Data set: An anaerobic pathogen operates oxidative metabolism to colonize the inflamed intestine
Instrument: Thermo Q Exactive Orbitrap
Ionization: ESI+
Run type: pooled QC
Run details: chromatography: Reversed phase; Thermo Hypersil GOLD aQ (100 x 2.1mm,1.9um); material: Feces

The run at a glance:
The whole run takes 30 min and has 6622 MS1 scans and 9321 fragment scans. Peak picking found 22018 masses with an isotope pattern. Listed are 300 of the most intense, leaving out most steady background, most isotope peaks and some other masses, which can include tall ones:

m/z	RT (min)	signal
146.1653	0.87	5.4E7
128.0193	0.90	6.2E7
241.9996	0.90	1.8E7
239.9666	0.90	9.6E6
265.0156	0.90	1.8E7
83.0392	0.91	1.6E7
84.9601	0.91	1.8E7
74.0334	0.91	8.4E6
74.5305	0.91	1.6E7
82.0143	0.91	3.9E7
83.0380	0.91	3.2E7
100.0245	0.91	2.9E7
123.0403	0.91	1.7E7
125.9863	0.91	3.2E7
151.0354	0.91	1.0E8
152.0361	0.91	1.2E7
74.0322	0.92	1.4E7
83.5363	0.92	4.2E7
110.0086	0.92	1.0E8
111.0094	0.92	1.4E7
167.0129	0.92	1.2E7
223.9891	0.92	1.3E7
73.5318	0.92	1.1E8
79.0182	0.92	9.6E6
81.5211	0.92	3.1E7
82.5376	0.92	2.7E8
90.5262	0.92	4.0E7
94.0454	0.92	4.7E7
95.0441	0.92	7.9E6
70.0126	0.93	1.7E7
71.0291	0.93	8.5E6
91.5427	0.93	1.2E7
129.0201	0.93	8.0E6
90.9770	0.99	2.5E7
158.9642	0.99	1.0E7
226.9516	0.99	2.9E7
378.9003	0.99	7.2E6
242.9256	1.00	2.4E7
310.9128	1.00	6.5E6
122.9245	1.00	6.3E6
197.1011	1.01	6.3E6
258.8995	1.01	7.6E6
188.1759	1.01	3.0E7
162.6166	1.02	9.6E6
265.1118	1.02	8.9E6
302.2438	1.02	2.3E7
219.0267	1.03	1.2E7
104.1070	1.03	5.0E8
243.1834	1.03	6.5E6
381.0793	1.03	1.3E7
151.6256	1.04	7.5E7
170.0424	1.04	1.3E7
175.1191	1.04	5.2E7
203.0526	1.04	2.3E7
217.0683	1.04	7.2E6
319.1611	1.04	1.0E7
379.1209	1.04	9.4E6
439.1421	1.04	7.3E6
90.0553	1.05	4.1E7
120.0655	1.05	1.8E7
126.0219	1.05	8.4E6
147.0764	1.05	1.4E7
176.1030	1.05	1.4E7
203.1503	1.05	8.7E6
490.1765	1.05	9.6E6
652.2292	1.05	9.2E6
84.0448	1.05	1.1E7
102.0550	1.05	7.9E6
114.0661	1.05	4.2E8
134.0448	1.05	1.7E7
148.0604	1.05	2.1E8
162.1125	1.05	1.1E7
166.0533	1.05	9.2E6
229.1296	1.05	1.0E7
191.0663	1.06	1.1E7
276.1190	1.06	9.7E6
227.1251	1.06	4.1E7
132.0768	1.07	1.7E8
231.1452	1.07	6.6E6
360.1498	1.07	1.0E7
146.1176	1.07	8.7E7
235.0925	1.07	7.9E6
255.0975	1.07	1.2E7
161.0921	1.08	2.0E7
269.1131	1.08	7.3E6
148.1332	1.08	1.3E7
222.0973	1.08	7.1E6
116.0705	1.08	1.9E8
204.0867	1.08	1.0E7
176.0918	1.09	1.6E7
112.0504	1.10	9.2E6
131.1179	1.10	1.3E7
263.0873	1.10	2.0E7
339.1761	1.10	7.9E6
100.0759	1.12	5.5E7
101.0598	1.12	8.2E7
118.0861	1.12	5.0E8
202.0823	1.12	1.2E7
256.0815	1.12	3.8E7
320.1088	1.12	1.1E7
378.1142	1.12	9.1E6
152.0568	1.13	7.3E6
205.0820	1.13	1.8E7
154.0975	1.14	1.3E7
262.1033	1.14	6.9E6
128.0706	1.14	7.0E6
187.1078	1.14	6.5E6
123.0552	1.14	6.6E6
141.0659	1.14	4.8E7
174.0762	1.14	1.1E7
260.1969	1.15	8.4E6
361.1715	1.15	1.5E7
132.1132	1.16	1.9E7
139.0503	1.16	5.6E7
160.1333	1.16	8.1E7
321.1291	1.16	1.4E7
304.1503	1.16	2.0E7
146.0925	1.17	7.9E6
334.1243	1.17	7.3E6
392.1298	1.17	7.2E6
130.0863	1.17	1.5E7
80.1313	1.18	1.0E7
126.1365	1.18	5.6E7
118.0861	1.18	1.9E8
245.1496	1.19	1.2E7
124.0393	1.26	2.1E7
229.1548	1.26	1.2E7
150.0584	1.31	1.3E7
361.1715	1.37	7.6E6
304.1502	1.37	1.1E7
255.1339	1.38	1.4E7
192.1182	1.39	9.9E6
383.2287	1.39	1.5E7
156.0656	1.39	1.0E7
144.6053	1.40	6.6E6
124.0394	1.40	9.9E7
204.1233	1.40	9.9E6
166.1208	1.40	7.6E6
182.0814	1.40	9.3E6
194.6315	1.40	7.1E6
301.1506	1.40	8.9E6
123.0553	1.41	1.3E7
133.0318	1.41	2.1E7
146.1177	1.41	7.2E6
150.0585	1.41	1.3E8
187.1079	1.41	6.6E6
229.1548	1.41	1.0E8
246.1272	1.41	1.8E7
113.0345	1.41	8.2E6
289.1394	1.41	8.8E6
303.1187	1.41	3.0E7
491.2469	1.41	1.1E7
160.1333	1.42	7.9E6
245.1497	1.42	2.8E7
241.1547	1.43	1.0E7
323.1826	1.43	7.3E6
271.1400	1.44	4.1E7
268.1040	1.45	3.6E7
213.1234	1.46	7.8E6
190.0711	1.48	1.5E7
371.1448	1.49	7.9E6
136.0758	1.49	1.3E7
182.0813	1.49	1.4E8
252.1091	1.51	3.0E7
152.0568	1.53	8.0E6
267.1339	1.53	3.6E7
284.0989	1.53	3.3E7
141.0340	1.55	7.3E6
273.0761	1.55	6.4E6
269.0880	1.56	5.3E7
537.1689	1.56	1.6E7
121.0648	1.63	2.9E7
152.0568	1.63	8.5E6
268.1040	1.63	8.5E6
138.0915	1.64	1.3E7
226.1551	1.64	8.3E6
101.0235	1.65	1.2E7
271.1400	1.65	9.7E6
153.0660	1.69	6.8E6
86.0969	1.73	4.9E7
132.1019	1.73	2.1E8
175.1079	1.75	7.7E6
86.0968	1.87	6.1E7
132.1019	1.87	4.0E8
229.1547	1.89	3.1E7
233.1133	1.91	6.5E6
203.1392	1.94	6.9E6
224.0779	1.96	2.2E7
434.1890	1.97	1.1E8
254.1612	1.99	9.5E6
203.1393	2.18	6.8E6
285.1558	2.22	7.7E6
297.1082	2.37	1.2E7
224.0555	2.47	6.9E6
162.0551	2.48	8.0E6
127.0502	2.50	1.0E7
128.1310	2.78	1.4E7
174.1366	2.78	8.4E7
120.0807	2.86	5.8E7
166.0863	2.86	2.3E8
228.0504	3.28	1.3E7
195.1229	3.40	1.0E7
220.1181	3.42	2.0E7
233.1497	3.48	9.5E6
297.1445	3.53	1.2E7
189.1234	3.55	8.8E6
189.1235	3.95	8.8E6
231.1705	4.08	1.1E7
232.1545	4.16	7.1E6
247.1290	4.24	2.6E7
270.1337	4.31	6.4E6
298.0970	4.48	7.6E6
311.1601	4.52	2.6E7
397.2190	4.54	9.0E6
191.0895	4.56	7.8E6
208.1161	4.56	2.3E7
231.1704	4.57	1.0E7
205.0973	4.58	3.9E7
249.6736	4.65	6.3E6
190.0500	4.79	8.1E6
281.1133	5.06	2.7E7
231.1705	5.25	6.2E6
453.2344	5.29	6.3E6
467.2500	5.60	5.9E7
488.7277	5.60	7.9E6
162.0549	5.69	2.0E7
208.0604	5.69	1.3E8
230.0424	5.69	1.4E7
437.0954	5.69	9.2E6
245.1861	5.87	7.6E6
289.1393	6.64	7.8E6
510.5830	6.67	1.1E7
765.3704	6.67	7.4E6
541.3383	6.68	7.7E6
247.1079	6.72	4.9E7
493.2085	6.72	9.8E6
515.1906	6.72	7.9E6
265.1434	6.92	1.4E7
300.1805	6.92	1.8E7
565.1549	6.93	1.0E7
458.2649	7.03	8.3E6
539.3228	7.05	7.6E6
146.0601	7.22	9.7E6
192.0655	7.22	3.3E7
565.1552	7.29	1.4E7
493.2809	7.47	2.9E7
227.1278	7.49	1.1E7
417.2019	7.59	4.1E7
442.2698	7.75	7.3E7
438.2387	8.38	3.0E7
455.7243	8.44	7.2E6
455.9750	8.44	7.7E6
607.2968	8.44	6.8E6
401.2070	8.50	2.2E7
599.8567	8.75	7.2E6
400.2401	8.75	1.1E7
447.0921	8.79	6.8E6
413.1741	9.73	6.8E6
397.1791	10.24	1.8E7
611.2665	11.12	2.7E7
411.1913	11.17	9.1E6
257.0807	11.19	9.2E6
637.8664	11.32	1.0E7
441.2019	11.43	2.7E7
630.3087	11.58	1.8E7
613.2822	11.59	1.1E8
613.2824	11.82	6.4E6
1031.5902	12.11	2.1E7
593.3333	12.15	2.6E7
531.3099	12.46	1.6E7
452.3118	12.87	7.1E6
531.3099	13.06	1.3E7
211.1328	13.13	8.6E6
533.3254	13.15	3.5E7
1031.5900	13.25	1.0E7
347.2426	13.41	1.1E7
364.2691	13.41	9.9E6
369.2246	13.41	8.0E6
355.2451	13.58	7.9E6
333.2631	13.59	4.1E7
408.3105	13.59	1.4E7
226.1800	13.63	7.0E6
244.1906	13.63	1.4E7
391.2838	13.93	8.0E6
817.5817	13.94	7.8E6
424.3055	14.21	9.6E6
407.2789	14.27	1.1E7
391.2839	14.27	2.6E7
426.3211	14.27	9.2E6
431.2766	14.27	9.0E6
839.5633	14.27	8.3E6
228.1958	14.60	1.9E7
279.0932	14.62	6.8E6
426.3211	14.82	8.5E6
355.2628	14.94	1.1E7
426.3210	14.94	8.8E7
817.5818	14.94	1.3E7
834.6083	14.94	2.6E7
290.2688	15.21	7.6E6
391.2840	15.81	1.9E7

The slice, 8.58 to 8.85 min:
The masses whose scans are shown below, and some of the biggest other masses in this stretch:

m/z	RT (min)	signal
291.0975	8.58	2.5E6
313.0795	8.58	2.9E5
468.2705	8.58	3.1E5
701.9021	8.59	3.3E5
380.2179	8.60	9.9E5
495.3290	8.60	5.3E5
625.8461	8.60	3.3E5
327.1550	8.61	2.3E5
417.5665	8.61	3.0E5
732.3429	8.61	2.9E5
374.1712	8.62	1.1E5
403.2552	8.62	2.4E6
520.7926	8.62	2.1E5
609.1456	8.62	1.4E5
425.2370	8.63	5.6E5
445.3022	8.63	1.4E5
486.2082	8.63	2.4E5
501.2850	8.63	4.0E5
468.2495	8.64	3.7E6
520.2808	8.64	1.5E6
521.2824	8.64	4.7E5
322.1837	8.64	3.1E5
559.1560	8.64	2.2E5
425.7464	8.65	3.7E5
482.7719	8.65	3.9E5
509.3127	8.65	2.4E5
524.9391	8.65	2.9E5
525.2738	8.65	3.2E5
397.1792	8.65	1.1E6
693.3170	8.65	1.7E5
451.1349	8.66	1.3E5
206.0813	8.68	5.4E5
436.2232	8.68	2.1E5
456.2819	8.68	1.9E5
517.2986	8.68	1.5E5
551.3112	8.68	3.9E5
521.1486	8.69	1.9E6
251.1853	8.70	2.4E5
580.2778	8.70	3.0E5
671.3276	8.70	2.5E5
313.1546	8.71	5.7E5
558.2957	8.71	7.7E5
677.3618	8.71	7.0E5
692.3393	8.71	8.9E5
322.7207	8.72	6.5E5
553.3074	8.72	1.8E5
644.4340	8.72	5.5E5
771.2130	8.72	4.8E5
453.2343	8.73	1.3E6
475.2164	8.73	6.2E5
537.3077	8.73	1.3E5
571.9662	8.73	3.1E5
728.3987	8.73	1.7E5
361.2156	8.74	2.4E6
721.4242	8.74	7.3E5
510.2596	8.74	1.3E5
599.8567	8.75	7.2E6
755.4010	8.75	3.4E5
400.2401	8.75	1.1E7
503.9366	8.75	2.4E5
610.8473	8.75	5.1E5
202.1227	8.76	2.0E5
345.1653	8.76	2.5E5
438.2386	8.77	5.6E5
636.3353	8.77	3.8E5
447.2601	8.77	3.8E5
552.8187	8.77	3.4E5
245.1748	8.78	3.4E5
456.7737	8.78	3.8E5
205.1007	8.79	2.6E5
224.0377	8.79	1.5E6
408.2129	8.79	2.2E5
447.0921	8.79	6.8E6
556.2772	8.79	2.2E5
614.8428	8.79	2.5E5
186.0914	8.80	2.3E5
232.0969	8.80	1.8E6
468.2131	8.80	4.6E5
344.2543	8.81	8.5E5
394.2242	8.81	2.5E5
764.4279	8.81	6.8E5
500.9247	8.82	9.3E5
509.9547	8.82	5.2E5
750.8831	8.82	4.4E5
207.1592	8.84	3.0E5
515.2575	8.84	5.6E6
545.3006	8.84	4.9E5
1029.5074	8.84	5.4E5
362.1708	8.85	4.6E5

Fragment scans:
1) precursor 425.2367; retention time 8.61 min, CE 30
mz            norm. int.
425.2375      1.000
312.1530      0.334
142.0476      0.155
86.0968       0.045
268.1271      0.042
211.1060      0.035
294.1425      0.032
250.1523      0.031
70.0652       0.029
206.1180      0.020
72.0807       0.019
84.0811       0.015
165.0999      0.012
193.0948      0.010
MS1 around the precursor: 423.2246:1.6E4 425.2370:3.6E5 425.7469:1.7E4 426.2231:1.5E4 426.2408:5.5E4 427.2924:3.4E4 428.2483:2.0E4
Tentative composition C18H34N4NaO6+. Confidence 0.51.
Peaks: m/z 70.0652 C4H8N+; m/z 72.0807 C4H10N+; m/z 84.0811 C5H10N+; m/z 86.0968 C5H12N+; m/z 142.0476 C4H9NNaO3+; m/z 206.1180 C12H16NO2+; m/z 211.1060 C8H16N2NaO3+; m/z 250.1523 C11H21N3NaO2+; m/z 268.1271 C10H19N3NaO4+; m/z 294.1425 C12H21N3NaO4+; m/z 312.1530 C12H23N3NaO5+; m/z 425.2375 precursor

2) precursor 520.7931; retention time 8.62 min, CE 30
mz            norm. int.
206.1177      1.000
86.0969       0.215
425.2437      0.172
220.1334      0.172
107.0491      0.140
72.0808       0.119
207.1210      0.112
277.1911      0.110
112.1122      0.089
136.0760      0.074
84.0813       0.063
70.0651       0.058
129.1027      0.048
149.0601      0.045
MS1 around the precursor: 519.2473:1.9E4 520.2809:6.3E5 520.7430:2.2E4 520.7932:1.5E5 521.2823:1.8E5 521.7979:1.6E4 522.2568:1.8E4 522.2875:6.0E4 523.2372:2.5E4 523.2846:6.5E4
By mass alone: 136.0760 C8H10NO+, 112.1122 C7H14N+, 107.0491 C7H7O+, 86.0969 C5H12N+, 84.0813 C5H10N+, 72.0808 C4H10N+, 70.0651 C4H8N+. Possible markers: 86.0969 (leucine or isoleucine immonium). The spectrum may be mixed.

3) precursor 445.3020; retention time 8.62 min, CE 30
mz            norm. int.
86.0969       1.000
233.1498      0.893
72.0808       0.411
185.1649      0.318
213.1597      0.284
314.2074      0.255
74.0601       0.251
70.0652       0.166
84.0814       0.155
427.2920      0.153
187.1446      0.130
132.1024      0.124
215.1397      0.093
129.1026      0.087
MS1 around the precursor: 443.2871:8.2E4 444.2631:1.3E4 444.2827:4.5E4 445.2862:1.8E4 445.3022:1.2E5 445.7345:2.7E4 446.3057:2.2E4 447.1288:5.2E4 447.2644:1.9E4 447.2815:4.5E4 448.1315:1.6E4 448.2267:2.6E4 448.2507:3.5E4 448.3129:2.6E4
Likely formula C21H40N4O6 ([M+H]+, ion C21H41N4O6+). Confidence 0.98.
Peaks: m/z 70.0652 C4H8N+; m/z 72.0808 C4H10N+; m/z 74.0601 C3H8NO+; m/z 84.0814 C5H10N+; m/z 86.0969 C5H12N+; m/z 129.1026 C6H13N2O+; m/z 132.1024 C6H14NO2+; m/z 185.1649 C10H21N2O+; m/z 187.1446 C9H19N2O2+; m/z 213.1597 C11H21N2O2+; m/z 215.1397 C10H19N2O3+; m/z 233.1498 C10H21N2O4+; m/z 314.2074 C15H28N3O4+; m/z 427.2920 C21H39N4O5+ (H2O lost)

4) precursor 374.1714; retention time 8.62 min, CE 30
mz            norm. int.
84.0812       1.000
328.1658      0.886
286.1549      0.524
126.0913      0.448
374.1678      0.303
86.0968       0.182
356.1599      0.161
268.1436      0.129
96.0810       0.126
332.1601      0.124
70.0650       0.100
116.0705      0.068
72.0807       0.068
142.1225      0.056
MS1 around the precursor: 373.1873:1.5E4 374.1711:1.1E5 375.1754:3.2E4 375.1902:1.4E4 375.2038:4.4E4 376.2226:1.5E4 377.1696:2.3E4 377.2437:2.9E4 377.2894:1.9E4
Likely formula C19H23N3O5 ([M+H]+, ion C19H24N3O5+). Confidence 0.94. Likely class: Carboxylic acids and derivatives.
Peaks: m/z 70.0650 C4H8N+; m/z 72.0807 C4H10N+; m/z 84.0812 C5H10N+; m/z 86.0968 C5H12N+; m/z 96.0810 C6H10N+; m/z 116.0705 C5H10NO2+; m/z 126.0913 C7H12NO+; m/z 142.1225 C8H16NO+; m/z 286.1549 C16H20N3O2+ (C3H4O3 lost); m/z 328.1658 C18H22N3O3+ (CH2O2 lost); m/z 332.1601 C17H22N3O4+ (C2H2O lost); m/z 356.1599 C19H22N3O4+ (H2O lost); m/z 374.1678 precursor

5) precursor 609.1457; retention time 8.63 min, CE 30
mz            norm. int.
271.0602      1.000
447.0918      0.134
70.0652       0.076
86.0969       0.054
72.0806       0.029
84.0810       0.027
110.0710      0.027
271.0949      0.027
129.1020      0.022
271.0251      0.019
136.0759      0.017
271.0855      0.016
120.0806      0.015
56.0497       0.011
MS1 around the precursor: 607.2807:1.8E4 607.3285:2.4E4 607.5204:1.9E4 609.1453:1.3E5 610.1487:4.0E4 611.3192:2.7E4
Precursor loses C6H10O5 to 447.0918. By mass alone: 86.0969 C5H12N+, 70.0652 C4H8N+.

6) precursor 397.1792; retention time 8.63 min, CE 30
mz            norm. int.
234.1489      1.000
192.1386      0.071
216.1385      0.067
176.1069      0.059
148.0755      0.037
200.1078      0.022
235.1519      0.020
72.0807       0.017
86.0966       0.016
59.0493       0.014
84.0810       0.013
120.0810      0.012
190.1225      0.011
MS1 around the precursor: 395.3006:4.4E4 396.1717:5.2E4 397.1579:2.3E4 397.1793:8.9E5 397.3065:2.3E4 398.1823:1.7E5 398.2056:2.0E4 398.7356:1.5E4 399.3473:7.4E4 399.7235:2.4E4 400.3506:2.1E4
Likely formula C19H28N2O5S ([M+H]+, ion C19H29N2O5S+). Confidence 0.70. Likely class: Carboxylic acids and derivatives.
Peaks: m/z 176.1069 C11H14NO+; m/z 192.1386 C12H18NO+; m/z 216.1385 C14H18NO+; m/z 234.1489 C14H20NO2+

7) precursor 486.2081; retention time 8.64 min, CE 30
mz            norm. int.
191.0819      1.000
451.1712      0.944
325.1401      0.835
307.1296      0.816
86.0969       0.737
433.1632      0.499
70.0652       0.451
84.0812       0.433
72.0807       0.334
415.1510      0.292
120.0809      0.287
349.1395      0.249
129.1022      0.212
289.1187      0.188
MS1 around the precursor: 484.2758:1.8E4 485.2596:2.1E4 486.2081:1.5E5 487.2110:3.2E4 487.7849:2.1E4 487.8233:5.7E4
Likely formula C21H28N2O10 ([M+NH4]+, ion C21H32N3O10+). Confidence 0.73.
Peaks: m/z 70.0652 C4H8N+; m/z 72.0807 C4H10N+; m/z 84.0812 C5H10N+; m/z 86.0969 C5H12N+; m/z 120.0809 C8H10N+; m/z 129.1022 C6H13N2O+; m/z 191.0819 C10H11N2O2+; m/z 289.1187 C15H17N2O4+; m/z 307.1296 C15H19N2O5+; m/z 325.1401 C15H21N2O6+; m/z 349.1395 C17H21N2O6+; m/z 415.1510 C21H23N2O7+; m/z 451.1712 C21H27N2O9+ (H2O + NH3 lost)

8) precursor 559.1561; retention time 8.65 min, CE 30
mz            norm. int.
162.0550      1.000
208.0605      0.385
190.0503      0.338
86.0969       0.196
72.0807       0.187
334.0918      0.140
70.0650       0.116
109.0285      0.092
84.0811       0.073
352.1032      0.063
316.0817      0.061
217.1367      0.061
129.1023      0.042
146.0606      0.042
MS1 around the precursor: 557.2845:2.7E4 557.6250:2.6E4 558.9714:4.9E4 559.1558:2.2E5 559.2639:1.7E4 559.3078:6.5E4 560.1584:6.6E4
By mass alone: 109.0285 C6H5O2+, 86.0969 C5H12N+, 84.0811 C5H10N+, 72.0807 C4H10N+, 70.0650 C4H8N+. Possible markers: 86.0969 (leucine or isoleucine immonium). Ranked ion formulas (unconfirmed): C26H27N2O12+, score 0.42.

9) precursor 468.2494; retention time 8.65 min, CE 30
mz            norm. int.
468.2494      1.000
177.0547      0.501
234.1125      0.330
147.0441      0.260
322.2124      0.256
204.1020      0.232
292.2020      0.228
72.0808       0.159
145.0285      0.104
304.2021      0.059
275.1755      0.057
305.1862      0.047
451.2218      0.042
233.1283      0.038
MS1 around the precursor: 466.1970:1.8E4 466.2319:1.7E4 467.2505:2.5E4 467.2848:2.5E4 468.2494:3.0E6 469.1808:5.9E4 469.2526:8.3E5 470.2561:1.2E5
The ion is C26H34N3O5+. Confidence 0.99.
Peaks: m/z 72.0808 C4H10N+; m/z 145.0285 C9H5O2+; m/z 147.0441 C9H7O2+; m/z 177.0547 C10H9O3+; m/z 204.1020 C12H14NO2+; m/z 233.1283 C13H17N2O2+; m/z 234.1125 C13H16NO3+; m/z 275.1755 C16H23N2O2+; m/z 292.2020 C16H26N3O2+; m/z 304.2021 C17H26N3O2+; m/z 305.1862 C17H25N2O3+; m/z 322.2124 C17H28N3O3+; m/z 451.2218 C26H31N2O5+ (NH3 lost); m/z 468.2494 precursor

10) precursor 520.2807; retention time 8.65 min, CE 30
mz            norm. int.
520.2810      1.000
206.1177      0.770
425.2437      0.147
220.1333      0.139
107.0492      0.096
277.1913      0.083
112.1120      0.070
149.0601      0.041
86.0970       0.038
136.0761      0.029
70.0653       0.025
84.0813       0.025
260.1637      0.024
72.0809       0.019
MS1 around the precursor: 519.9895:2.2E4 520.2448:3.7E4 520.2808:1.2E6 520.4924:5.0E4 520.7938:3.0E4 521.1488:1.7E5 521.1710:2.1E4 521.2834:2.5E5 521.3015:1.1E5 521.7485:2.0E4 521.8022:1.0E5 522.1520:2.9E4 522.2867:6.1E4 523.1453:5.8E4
Ranked ion formulas (unconfirmed): C30H38N3O5+, score 0.54. Top candidate: [M+H]+ of C30H37N3O5. Under C30H38N3O5+: fragments: 425.2437 C25H33N2O4+, 277.1913 C16H25N2O2+, 220.1333 C13H18NO2+, 206.1177 C12H16NO2+, 149.0601 C9H9O2+, 112.1120 C7H14N+, 107.0492 C7H7O+, 86.0970 C5H12N+.

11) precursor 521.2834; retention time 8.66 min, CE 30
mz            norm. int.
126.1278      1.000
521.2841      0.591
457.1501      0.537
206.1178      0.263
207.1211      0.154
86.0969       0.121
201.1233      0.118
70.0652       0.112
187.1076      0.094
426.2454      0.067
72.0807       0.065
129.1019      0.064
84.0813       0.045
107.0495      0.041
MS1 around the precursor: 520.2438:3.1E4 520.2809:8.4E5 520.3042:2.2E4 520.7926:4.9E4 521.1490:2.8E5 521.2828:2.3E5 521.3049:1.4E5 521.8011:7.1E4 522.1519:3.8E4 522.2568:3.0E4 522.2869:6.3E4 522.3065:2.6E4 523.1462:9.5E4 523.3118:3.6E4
By mass alone: 129.1019 C6H13N2O+, 126.1278 C8H16N+, 86.0969 C5H12N+, 72.0807 C4H10N+, 70.0652 C4H8N+. The spectrum may be mixed.

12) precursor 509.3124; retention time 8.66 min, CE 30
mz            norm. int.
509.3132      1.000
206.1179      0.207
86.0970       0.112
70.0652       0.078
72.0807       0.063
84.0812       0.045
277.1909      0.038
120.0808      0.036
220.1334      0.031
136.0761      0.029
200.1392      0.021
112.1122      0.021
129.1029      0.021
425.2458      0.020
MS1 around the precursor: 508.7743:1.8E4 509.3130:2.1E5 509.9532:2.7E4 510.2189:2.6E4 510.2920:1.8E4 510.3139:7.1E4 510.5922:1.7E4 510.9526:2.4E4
By mass alone: 136.0761 C8H10NO+, 120.0808 C8H10N+, 112.1122 C7H14N+, 86.0970 C5H12N+, 84.0812 C5H10N+, 72.0807 C4H10N+, 70.0652 C4H8N+. Possible markers: 120.0808 (phenylalanine immonium), 86.0970 (leucine or isoleucine immonium), 84.0812 (lysine or pipecolate immonium). Ranked ion formulas (unconfirmed): C29H41N4O4+, score 0.23.

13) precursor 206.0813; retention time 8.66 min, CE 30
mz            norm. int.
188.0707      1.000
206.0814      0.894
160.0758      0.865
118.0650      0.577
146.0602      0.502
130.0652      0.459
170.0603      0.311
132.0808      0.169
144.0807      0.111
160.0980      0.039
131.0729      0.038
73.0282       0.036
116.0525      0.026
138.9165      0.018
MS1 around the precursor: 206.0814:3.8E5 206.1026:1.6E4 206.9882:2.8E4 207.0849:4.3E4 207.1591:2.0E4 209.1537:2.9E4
Putatively Indolelactic acid (C11H11NO3, [M+H]+): c1ccc2c(CC(O)C(=O)O)c[nH]c2c1.
Peaks: m/z 118.0650 C8H8N+ (C3H4O3 lost); m/z 130.0652 C9H8N+ indolylmethyl (quinolinium); m/z 132.0808 C9H10N+ (C2H2O3 lost); m/z 144.0807 C10H10N+ (CH2O3 lost); m/z 146.0602 C9H8NO+ (C2H4O2 lost); m/z 160.0758 C10H10NO+ (CH2O2 lost); m/z 170.0603 C11H8NO+ (2 H2O lost); m/z 188.0707 C11H10NO2+ (H2O lost); m/z 206.0814 precursor

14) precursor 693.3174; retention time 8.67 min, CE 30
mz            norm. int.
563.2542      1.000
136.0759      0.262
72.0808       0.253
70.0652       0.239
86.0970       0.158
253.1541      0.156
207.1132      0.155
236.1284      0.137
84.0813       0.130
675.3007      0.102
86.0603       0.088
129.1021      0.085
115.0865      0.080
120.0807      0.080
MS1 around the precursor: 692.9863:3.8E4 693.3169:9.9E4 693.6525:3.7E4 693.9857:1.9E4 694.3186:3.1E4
By mass alone: 136.0759 C8H10NO+, 129.1021 C6H13N2O+, 120.0807 C8H10N+, 115.0865 C5H11N2O+, 86.0970 C5H12N+, 86.0603 C4H8NO+, 84.0813 C5H10N+, 72.0808 C4H10N+, 70.0652 C4H8N+. Possible markers: 136.0759 (tyrosine immonium), 86.0970 (leucine or isoleucine immonium), 70.0652 (proline immonium). Ranked ion formulas (unconfirmed): C41H45N2O8+, score 0.36.

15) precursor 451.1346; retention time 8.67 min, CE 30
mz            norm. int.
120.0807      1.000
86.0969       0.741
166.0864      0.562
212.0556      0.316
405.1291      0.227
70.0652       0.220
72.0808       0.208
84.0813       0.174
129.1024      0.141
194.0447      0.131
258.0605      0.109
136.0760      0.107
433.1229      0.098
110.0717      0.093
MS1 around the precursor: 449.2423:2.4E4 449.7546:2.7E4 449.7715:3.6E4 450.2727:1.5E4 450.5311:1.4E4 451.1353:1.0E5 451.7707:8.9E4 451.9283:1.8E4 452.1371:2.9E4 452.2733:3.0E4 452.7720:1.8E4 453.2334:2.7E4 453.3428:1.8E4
Ranked ion formulas (unconfirmed): C20H23N2O10+, score 0.96. Top candidate: [M+H]+ of C20H22N2O10. Under C20H23N2O10+: assigned ions: 405.1291 C19H21N2O8+, 258.0605 C10H12NO7+, 212.0556 C9H10NO5+, 194.0447 C9H8NO4+, 166.0864 C9H12NO2+, 136.0760 C8H10NO+, 129.1024 C6H13N2O+, 120.0807 C8H10N+, 86.0969 C5H12N+, 84.0813 C5H10N+, 72.0808 C4H10N+, 70.0652 C4H8N+. The spectrum may be mixed.

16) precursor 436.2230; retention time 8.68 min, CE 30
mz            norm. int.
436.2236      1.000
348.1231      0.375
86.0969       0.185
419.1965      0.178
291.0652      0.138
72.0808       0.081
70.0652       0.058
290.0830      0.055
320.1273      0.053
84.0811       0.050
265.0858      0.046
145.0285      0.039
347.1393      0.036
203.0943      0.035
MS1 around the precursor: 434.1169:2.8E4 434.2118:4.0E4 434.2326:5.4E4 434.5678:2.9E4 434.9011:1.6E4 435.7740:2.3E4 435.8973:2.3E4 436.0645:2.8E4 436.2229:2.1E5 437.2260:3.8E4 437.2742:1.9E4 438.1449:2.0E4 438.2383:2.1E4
Likely formula C25H29N3O4 ([M+H]+, ion C25H30N3O4+). Confidence 0.87.
Peaks: m/z 70.0652 C4H8N+; m/z 72.0808 C4H10N+; m/z 84.0811 C5H10N+; m/z 86.0969 C5H12N+; m/z 145.0285 C9H5O2+; m/z 265.0858 C17H13O3+; m/z 291.0652 C18H11O4+; m/z 347.1393 C21H19N2O3+ (C4H11NO lost); m/z 348.1231 C21H18NO4+ (C4H12N2 lost); m/z 419.1965 C25H27N2O4+ (NH3 lost); m/z 436.2236 precursor
Chance of each structure for C25H29N3O4 [M+H]+: Cadabicine, O=C1C=Cc2ccc(O)c(c2)Oc2ccc(cc2)C=CC(=O)NCCCNCCCCN1 22%; O=C1C=Cc2ccc(cc2)Oc2cc(ccc2O)C=CC(=O)NCCCNCCCCN1 (in silico) 6%; other 72%

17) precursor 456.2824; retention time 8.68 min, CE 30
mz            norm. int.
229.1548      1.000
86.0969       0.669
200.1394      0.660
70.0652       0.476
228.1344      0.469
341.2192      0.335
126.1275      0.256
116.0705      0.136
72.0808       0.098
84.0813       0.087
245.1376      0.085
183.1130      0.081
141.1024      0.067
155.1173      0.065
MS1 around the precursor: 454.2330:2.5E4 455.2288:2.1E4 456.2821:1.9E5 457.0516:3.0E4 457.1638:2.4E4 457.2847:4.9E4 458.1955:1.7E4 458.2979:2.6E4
Likely formula C21H37N5O6 ([M+H]+, ion C21H38N5O6+). Confidence 0.96. Likely class: Polypeptides.
Peaks: m/z 70.0652 C4H8N+; m/z 72.0808 C4H10N+; m/z 84.0813 C5H10N+; m/z 86.0969 C5H12N+; m/z 116.0705 C5H10NO2+; m/z 126.1275 C8H16N+; m/z 141.1024 C7H13N2O+; m/z 155.1173 C8H15N2O+; m/z 183.1130 C9H15N2O2+; m/z 200.1394 C9H18N3O2+; m/z 228.1344 C10H18N3O3+; m/z 229.1548 C11H21N2O3+; m/z 341.2192 C16H29N4O4+

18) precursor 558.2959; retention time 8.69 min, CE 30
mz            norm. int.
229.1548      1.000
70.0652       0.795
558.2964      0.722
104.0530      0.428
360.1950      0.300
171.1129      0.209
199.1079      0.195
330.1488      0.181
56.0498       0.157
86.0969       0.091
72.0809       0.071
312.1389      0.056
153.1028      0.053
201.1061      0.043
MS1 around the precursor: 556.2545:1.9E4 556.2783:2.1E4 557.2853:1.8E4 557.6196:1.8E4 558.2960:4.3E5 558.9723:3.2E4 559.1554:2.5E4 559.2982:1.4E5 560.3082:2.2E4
Likely formula C25H43N5O7S ([M+H]+, ion C25H44N5O7S+). Confidence 0.98.
Peaks: m/z 56.0498 C3H6N+; m/z 70.0652 C4H8N+; m/z 72.0809 C4H10N+; m/z 86.0969 C5H12N+; m/z 104.0530 C4H10NS+; m/z 153.1028 C8H13N2O+; m/z 171.1129 C8H15N2O2+; m/z 199.1079 C9H15N2O3+; m/z 201.1061 C9H17N2OS+; m/z 229.1548 C11H21N2O3+; m/z 330.1488 C14H24N3O4S+; m/z 558.2964 precursor
Chance of each structure for C25H43N5O7S [M+H]+: CCC(C)C(NC(=O)C1CCCN1C(=O)C(CCSC)NC(=O)C1CCCN1C(=O)C(N)C(C)O)C(=O)O (in silico) 18%; other 82%

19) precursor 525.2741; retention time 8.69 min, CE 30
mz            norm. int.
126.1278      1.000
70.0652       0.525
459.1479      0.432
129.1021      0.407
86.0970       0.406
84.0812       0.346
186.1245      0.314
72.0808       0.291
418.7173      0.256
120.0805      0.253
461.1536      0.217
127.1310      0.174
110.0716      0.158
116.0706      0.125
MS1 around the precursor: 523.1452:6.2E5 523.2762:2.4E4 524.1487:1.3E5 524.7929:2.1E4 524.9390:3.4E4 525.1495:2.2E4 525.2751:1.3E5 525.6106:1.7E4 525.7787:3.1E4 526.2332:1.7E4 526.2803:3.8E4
By mass alone: 129.1021 C6H13N2O+, 126.1278 C8H16N+, 120.0805 C8H10N+, 116.0706 C5H10NO2+, 110.0716 C5H8N3+, 86.0970 C5H12N+, 84.0812 C5H10N+, 72.0808 C4H10N+, 70.0652 C4H8N+. Possible markers: 120.0805 (phenylalanine immonium), 110.0716 (histidine immonium), 86.0970 (leucine or isoleucine immonium).

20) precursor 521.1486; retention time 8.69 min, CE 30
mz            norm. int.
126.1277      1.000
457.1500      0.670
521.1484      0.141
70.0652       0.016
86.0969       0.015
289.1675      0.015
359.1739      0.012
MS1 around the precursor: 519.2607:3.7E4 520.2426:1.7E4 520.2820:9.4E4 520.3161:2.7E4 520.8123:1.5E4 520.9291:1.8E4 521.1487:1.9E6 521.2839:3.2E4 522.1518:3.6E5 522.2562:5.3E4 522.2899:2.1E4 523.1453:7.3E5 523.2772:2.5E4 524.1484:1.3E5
Likely formula C18H34ClN2O9PS ([M+H]+, ion C18H35ClN2O9PS+). Confidence 0.72. Likely class: Carboxylic acids and derivatives.
Peaks: m/z 126.1277 C8H16N+; m/z 457.1500 C17H31ClN2O8P+ (CH4OS lost); m/z 521.1484 precursor
Chance of each structure for C18H34ClN2O9PS [M+H]+: CCCC1CC(C(=O)NC(C(C)Cl)C2OC(S(C)=O)C(OP(=O)(O)O)C(O)C2O)N(C)C1 13%; other 87%

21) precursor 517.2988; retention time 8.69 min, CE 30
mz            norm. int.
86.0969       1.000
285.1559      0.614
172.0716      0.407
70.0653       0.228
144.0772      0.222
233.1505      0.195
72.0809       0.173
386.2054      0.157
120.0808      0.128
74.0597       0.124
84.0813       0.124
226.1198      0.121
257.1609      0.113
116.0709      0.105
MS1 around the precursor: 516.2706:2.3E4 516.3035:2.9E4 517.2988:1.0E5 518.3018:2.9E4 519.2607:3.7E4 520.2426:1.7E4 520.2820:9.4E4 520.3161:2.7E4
Likely formula C22H40N6O8 ([M+H]+, ion C22H41N6O8+). Confidence 0.98.
Peaks: m/z 70.0653 C4H8N+; m/z 72.0809 C4H10N+; m/z 74.0597 C3H8NO+; m/z 84.0813 C5H10N+; m/z 86.0969 C5H12N+; m/z 116.0709 C5H10NO2+; m/z 120.0808 C8H10N+; m/z 144.0772 C5H10N3O2+; m/z 172.0716 C6H10N3O3+; m/z 226.1198 C12H18O4+•; m/z 257.1609 C11H21N4O3+; m/z 285.1559 C12H21N4O4+

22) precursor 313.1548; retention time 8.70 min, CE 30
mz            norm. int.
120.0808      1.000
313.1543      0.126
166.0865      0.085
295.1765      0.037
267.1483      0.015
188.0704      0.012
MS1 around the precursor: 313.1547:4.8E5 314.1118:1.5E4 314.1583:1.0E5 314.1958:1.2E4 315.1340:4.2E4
Likely Phe-Phe, NC(Cc1ccccc1)C(=O)NC(Cc1ccccc1)C(=O)O or a close isomer (C18H20N2O3, [M+H]+). Confidence 0.87. Likely class: Carboxylic acids and derivatives.
Peaks: m/z 120.0808 C8H10N+; m/z 166.0865 C9H12NO2+; m/z 313.1543 precursor

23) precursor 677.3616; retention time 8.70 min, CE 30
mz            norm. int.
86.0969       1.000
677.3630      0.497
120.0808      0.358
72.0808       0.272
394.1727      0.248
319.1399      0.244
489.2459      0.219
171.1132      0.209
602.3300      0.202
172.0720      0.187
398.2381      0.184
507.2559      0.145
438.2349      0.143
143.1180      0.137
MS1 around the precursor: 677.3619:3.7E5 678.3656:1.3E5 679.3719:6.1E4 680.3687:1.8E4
Precursor loses C2H5NO2 to 602.3300. By mass alone: 172.0720 C6H10N3O3+, 171.1132 C8H15N2O2+, 143.1180 C7H15N2O+, 120.0808 C8H10N+, 86.0969 C5H12N+, 72.0808 C4H10N+. Possible markers: 120.0808 (phenylalanine immonium), 86.0969 (leucine or isoleucine immonium). Ranked ion formulas (unconfirmed): C30H53N4O13+, score 0.23.

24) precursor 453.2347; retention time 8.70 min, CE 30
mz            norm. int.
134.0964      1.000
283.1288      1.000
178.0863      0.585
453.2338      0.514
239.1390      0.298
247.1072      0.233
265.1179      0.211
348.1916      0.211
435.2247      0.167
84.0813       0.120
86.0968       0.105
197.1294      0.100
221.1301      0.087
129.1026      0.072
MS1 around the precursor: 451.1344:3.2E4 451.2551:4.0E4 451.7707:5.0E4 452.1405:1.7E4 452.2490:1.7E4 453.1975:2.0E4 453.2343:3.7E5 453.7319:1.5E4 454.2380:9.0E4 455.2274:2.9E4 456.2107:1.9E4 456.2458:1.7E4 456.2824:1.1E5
Tentative composition C21H33N4O7+. Confidence 0.63.
Peaks: m/z 84.0813 C5H10N+; m/z 86.0968 C5H12N+; m/z 129.1026 C6H13N2O+; m/z 134.0964 C9H12N+; m/z 178.0863 C10H12NO2+; m/z 197.1294 C10H17N2O2+; m/z 239.1390 C12H19N2O3+; m/z 247.1072 C13H15N2O3+; m/z 265.1179 C13H17N2O4+; m/z 283.1288 C13H19N2O5+; m/z 348.1916 C18H26N3O4+; m/z 435.2247 C21H31N4O6+ (H2O lost); m/z 453.2338 precursor

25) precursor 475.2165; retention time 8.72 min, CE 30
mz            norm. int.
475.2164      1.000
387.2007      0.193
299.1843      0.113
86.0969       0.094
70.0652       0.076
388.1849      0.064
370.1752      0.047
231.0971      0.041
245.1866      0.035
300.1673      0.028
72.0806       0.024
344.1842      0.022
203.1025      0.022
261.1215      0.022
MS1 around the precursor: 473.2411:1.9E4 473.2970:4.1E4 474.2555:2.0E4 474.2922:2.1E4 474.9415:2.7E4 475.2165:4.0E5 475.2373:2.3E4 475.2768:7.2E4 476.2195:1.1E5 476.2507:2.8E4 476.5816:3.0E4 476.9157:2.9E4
Likely formula C21H32N4O7 ([M+Na]+, ion C21H32N4NaO7+). Confidence 0.77.
Peaks: m/z 70.0652 C4H8N+; m/z 72.0806 C4H10N+; m/z 86.0969 C5H12N+; m/z 203.1025 C8H15N2O4+; m/z 231.0971 C9H15N2O5+; m/z 245.1866 C12H25N2O3+; m/z 261.1215 C12H18N2NaO3+; m/z 299.1843 C15H24N4NaO+; m/z 300.1673 C14H24N2O5+•; m/z 344.1842 C18H27NNaO4+; m/z 387.2007 C18H28N4NaO4+ (C3H4O3 lost); m/z 388.1849 C18H27N3NaO5+ (C3H5NO2 lost); m/z 475.2164 precursor

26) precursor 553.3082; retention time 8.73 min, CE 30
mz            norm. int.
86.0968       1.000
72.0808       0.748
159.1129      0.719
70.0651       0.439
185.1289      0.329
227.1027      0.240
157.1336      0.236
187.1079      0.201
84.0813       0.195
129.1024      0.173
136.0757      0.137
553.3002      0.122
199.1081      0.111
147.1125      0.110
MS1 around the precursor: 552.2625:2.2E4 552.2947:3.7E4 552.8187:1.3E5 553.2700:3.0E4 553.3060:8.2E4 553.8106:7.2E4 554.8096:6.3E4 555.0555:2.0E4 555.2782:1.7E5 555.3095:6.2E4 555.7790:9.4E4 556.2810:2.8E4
By mass alone: 159.1129 C7H15N2O2+, 157.1336 C8H17N2O+, 147.1125 C6H15N2O2+, 136.0757 C8H10NO+, 129.1024 C6H13N2O+, 86.0968 C5H12N+, 84.0813 C5H10N+, 72.0808 C4H10N+, 70.0651 C4H8N+. Possible markers: 86.0968 (leucine or isoleucine immonium), 84.0813 (lysine or pipecolate immonium), 70.0651 (proline immonium). The spectrum may be mixed.

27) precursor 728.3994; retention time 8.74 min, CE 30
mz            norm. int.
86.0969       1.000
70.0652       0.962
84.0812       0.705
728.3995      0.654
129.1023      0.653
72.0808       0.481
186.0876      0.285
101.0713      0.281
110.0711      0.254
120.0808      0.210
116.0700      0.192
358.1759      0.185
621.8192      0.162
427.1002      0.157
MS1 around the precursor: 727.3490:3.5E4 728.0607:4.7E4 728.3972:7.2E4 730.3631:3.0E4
By mass alone: 129.1023 C6H13N2O+, 120.0808 C8H10N+, 110.0711 C5H8N3+, 101.0713 C4H9N2O+, 86.0969 C5H12N+, 84.0812 C5H10N+, 72.0808 C4H10N+, 70.0652 C4H8N+. Possible markers: 120.0808 (phenylalanine immonium), 110.0711 (histidine immonium), 86.0969 (leucine or isoleucine immonium).

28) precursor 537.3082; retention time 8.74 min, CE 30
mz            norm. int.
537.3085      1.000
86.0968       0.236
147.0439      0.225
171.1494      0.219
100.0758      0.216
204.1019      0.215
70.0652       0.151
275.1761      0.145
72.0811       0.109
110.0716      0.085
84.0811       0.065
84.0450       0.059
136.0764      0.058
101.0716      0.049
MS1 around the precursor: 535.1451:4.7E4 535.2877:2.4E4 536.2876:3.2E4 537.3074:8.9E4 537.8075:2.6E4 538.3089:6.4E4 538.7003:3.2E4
By mass alone: 171.1494 C9H19N2O+, 110.0716 C5H8N3+, 100.0758 C5H10NO+, 86.0968 C5H12N+, 84.0811 C5H10N+, 72.0811 C4H10N+, 70.0652 C4H8N+. Possible markers: 110.0716 (histidine immonium), 86.0968 (leucine or isoleucine immonium), 84.0811 (lysine or pipecolate immonium).

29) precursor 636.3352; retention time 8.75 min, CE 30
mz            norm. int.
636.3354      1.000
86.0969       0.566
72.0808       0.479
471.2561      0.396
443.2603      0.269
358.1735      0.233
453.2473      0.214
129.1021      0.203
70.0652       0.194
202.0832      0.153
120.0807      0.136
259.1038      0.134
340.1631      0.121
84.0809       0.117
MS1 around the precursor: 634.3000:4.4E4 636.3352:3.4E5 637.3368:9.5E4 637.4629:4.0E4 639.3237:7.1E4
Tentative composition C29H46N7O9+. Confidence 0.55.
Peaks: m/z 70.0652 C4H8N+; m/z 72.0808 C4H10N+; m/z 84.0809 C5H10N+; m/z 86.0969 C5H12N+; m/z 120.0807 C8H10N+; m/z 129.1021 C6H13N2O+; m/z 259.1038 C9H15N4O5+; m/z 340.1631 C16H24N2O6+•; m/z 443.2603 C19H35N6O6+; m/z 471.2561 C20H35N6O7+; m/z 636.3354 precursor

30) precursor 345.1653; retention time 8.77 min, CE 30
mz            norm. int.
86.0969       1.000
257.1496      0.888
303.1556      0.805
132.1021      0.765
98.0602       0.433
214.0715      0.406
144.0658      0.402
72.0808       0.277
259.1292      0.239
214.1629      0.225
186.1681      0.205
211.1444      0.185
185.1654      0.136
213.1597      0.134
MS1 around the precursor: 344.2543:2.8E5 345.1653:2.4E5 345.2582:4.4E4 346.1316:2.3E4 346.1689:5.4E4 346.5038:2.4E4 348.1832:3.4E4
Tentative composition C15H25N2O7+. Confidence 0.53.
Peaks: m/z 72.0808 C4H10N+; m/z 86.0969 C5H12N+; m/z 98.0602 C5H8NO+; m/z 132.1021 C6H14NO2+; m/z 144.0658 C6H10NO3+; m/z 185.1654 C10H21N2O+; m/z 211.1444 C11H19N2O2+; m/z 213.1597 C11H21N2O2+; m/z 214.0715 C9H12NO5+; m/z 257.1496 C12H21N2O4+ (C3H4O3 lost); m/z 259.1292 C11H19N2O5+ (C4H6O2 lost); m/z 303.1556 C13H23N2O6+ (C2H2O lost)

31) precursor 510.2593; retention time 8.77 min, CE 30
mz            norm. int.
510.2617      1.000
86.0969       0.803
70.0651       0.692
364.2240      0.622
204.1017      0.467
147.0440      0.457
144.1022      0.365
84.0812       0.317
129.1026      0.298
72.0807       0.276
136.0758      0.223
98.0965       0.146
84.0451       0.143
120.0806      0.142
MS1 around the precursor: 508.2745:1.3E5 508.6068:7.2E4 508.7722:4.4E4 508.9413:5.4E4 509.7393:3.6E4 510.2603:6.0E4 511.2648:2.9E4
By mass alone: 144.1022 C7H14NO2+, 136.0758 C8H10NO+, 129.1026 C6H13N2O+, 120.0806 C8H10N+, 98.0965 C6H12N+, 86.0969 C5H12N+, 84.0812 C5H10N+, 72.0807 C4H10N+, 70.0651 C4H8N+. Possible markers: 136.0758 (tyrosine immonium), 120.0806 (phenylalanine immonium), 84.0812 (lysine or pipecolate immonium). Ranked ion formulas (unconfirmed): C28H36N3O6+, score 0.26.

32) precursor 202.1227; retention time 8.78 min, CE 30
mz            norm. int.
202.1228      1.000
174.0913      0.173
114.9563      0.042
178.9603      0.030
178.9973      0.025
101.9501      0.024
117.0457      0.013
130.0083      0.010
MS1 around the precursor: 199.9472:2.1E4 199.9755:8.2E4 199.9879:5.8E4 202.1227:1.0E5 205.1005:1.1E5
Tentative composition C13H16NO+. Confidence 0.56.
Peaks: m/z 174.0913 C11H12NO+ (C2H4 lost); m/z 202.1228 precursor

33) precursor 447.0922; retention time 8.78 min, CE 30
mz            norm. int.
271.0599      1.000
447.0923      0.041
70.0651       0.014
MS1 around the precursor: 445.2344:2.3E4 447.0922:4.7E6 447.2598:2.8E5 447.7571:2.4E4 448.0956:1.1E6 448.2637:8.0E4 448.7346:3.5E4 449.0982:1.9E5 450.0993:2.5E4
Likely formula C21H18O11 ([M+H]+, ion C21H19O11+). Confidence 0.86.
Peaks: m/z 271.0599 C15H11O5+; m/z 447.0923 precursor

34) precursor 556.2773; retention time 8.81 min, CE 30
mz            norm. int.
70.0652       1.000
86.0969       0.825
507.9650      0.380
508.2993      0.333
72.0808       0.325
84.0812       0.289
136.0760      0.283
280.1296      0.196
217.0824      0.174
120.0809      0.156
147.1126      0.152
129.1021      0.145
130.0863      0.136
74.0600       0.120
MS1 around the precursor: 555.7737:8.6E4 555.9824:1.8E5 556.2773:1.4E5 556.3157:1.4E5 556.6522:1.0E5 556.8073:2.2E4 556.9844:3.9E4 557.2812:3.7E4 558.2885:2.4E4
Tentative composition C28H38N5O7+. This spectrum alone may not be enough to confirm it. Confidence 0.62. The spectrum may be mixed.
Peaks: m/z 70.0652 C4H8N+; m/z 72.0808 C4H10N+; m/z 74.0600 C3H8NO+; m/z 84.0812 C5H10N+; m/z 86.0969 C5H12N+; m/z 120.0809 C8H10N+; m/z 129.1021 C6H13N2O+; m/z 130.0863 C6H12NO2+; m/z 136.0760 C8H10NO+; m/z 147.1126 C6H15N2O2+; m/z 217.0824 C8H13N2O5+; m/z 280.1296 C13H18N3O4+

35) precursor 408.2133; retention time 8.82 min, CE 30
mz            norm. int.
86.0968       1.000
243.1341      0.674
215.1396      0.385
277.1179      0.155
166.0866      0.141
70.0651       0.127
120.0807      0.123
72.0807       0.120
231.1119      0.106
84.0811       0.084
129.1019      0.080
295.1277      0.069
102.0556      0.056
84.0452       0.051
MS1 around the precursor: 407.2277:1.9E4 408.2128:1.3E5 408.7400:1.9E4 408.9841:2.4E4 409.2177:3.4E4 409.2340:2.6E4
[M+H]+ of C20H29N3O6; a weak lead is Ile-Glu-Phe, CCC(C)C(N)C(=O)NC(CCC(=O)O)C(=O)NC(Cc1ccccc1)C(=O)O or something close to it. Confidence 0.53.
Peaks: m/z 70.0651 C4H8N+; m/z 72.0807 C4H10N+; m/z 84.0452 C4H6NO+; m/z 84.0811 C5H10N+; m/z 86.0968 C5H12N+; m/z 102.0556 C4H8NO2+; m/z 120.0807 C8H10N+; m/z 129.1019 C6H13N2O+; m/z 166.0866 C9H12NO2+; m/z 215.1396 C10H19N2O3+; m/z 243.1341 C11H19N2O4+; m/z 277.1179 C14H17N2O4+
Chance of each structure for C20H29N3O6 [M+H]+: Ile-Glu-Phe, CCC(C)C(N)C(=O)NC(CCC(=O)O)C(=O)NC(Cc1ccccc1)C(=O)O 34%; Leu-Glu-Phe, CC(C)CC(N)C(=O)NC(CCC(=O)O)C(=O)NC(Cc1ccccc1)C(=O)O 9%; Glu-Ile-Phe, CCC(C)C(NC(=O)C(N)CCC(=O)O)C(=O)NC(Cc1ccccc1)C(=O)O 4%; other 53%

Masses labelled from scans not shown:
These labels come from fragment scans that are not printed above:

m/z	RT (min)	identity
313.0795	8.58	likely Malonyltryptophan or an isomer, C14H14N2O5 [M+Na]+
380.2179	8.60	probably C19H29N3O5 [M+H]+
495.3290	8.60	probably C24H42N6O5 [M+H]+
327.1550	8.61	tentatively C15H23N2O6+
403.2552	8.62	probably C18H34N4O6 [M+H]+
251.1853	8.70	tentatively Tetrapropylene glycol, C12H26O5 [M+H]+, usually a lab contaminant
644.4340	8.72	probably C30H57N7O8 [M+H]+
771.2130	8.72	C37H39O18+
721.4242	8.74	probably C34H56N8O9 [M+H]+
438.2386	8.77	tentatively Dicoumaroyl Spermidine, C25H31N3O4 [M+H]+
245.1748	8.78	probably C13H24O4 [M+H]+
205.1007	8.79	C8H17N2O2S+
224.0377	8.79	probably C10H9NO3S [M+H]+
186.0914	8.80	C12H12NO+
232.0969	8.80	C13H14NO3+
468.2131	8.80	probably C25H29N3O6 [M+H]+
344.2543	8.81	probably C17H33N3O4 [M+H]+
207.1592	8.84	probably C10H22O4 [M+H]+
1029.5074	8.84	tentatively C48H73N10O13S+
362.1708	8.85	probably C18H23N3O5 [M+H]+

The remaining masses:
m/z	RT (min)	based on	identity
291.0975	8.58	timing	probably [M+H]+ of the molecule that gives 313.0795 (likely Malonyltryptophan or an isomer)
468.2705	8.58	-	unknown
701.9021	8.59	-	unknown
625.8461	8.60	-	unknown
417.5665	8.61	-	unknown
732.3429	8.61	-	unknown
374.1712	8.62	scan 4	probably C19H23N3O5 [M+H]+
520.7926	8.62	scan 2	unknown
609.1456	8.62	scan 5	unknown
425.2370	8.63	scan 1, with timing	probably [M+Na]+ of the molecule that gives 403.2552 (C18H34N4O6)
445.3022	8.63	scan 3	probably C21H40N4O6 [M+H]+
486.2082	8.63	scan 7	probably C21H28N2O10 [M+NH4]+
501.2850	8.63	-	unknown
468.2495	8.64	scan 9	C26H34N3O5+
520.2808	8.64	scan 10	unknown
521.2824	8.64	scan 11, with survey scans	probably an isotope peak of 520.2808
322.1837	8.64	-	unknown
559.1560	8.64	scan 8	unknown
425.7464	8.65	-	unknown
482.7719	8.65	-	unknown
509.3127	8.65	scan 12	unknown
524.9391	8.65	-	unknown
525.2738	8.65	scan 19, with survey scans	probably an isotope peak of 524.9391
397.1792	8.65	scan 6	probably C19H28N2O5S [M+H]+
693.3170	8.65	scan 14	unknown
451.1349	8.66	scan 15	unknown
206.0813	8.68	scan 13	putatively Indolelactic acid, C11H11NO3 [M+H]+
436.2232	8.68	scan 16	probably C25H29N3O4 [M+H]+
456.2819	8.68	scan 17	probably C21H37N5O6 [M+H]+
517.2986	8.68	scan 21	probably C22H40N6O8 [M+H]+
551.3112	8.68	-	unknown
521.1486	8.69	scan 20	probably C18H34ClN2O9PS [M+H]+
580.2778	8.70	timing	probably [M+Na]+ of the molecule that gives 558.2957 (C25H43N5O7S)
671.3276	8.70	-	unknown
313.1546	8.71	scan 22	likely Phe-Phe or an isomer, C18H20N2O3 [M+H]+
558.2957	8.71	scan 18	probably C25H43N5O7S [M+H]+
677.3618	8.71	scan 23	unknown
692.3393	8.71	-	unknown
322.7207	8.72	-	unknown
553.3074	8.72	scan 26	unknown
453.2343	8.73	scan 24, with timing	probably [M+H]+ of the molecule that gives 475.2164 (C21H32N4O7)
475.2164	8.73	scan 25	probably C21H32N4O7 [M+Na]+
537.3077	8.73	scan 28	unknown
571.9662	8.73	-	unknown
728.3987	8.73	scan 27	unknown
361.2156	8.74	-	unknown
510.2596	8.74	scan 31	unknown
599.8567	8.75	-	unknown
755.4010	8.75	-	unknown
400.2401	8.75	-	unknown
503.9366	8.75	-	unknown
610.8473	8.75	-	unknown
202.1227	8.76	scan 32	tentatively C13H16NO+
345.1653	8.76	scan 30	tentatively C15H25N2O7+
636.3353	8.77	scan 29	tentatively C29H46N7O9+
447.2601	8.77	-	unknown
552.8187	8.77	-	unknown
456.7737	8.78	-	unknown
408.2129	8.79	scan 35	tentatively Ile-Glu-Phe or an isomer, C20H29N3O6 [M+H]+
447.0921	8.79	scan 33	probably C21H18O11 [M+H]+
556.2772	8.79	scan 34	tentatively C28H38N5O7+ (the spectrum may be mixed)
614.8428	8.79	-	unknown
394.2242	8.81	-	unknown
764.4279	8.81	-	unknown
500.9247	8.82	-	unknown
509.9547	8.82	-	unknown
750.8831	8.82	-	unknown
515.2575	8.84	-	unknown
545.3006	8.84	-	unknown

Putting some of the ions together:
- At 8.58 min, 2 masses probably come from one molecule, likely Malonyltryptophan or an isomer (C14H14N2O5): 313.0795 [M+Na]+ and 291.0975 [M+H]+.
- At 8.62 min, 2 masses probably come from one molecule, C18H34N4O6: 403.2552 [M+H]+ and 425.2370 [M+Na]+.
- At 8.71 min, 2 masses probably come from one molecule, C25H43N5O7S: 558.2957 [M+H]+ and 580.2778 [M+Na]+.
- At 8.73 min, 2 masses probably come from one molecule, C21H32N4O7: 475.2164 [M+Na]+ and 453.2343 [M+H]+.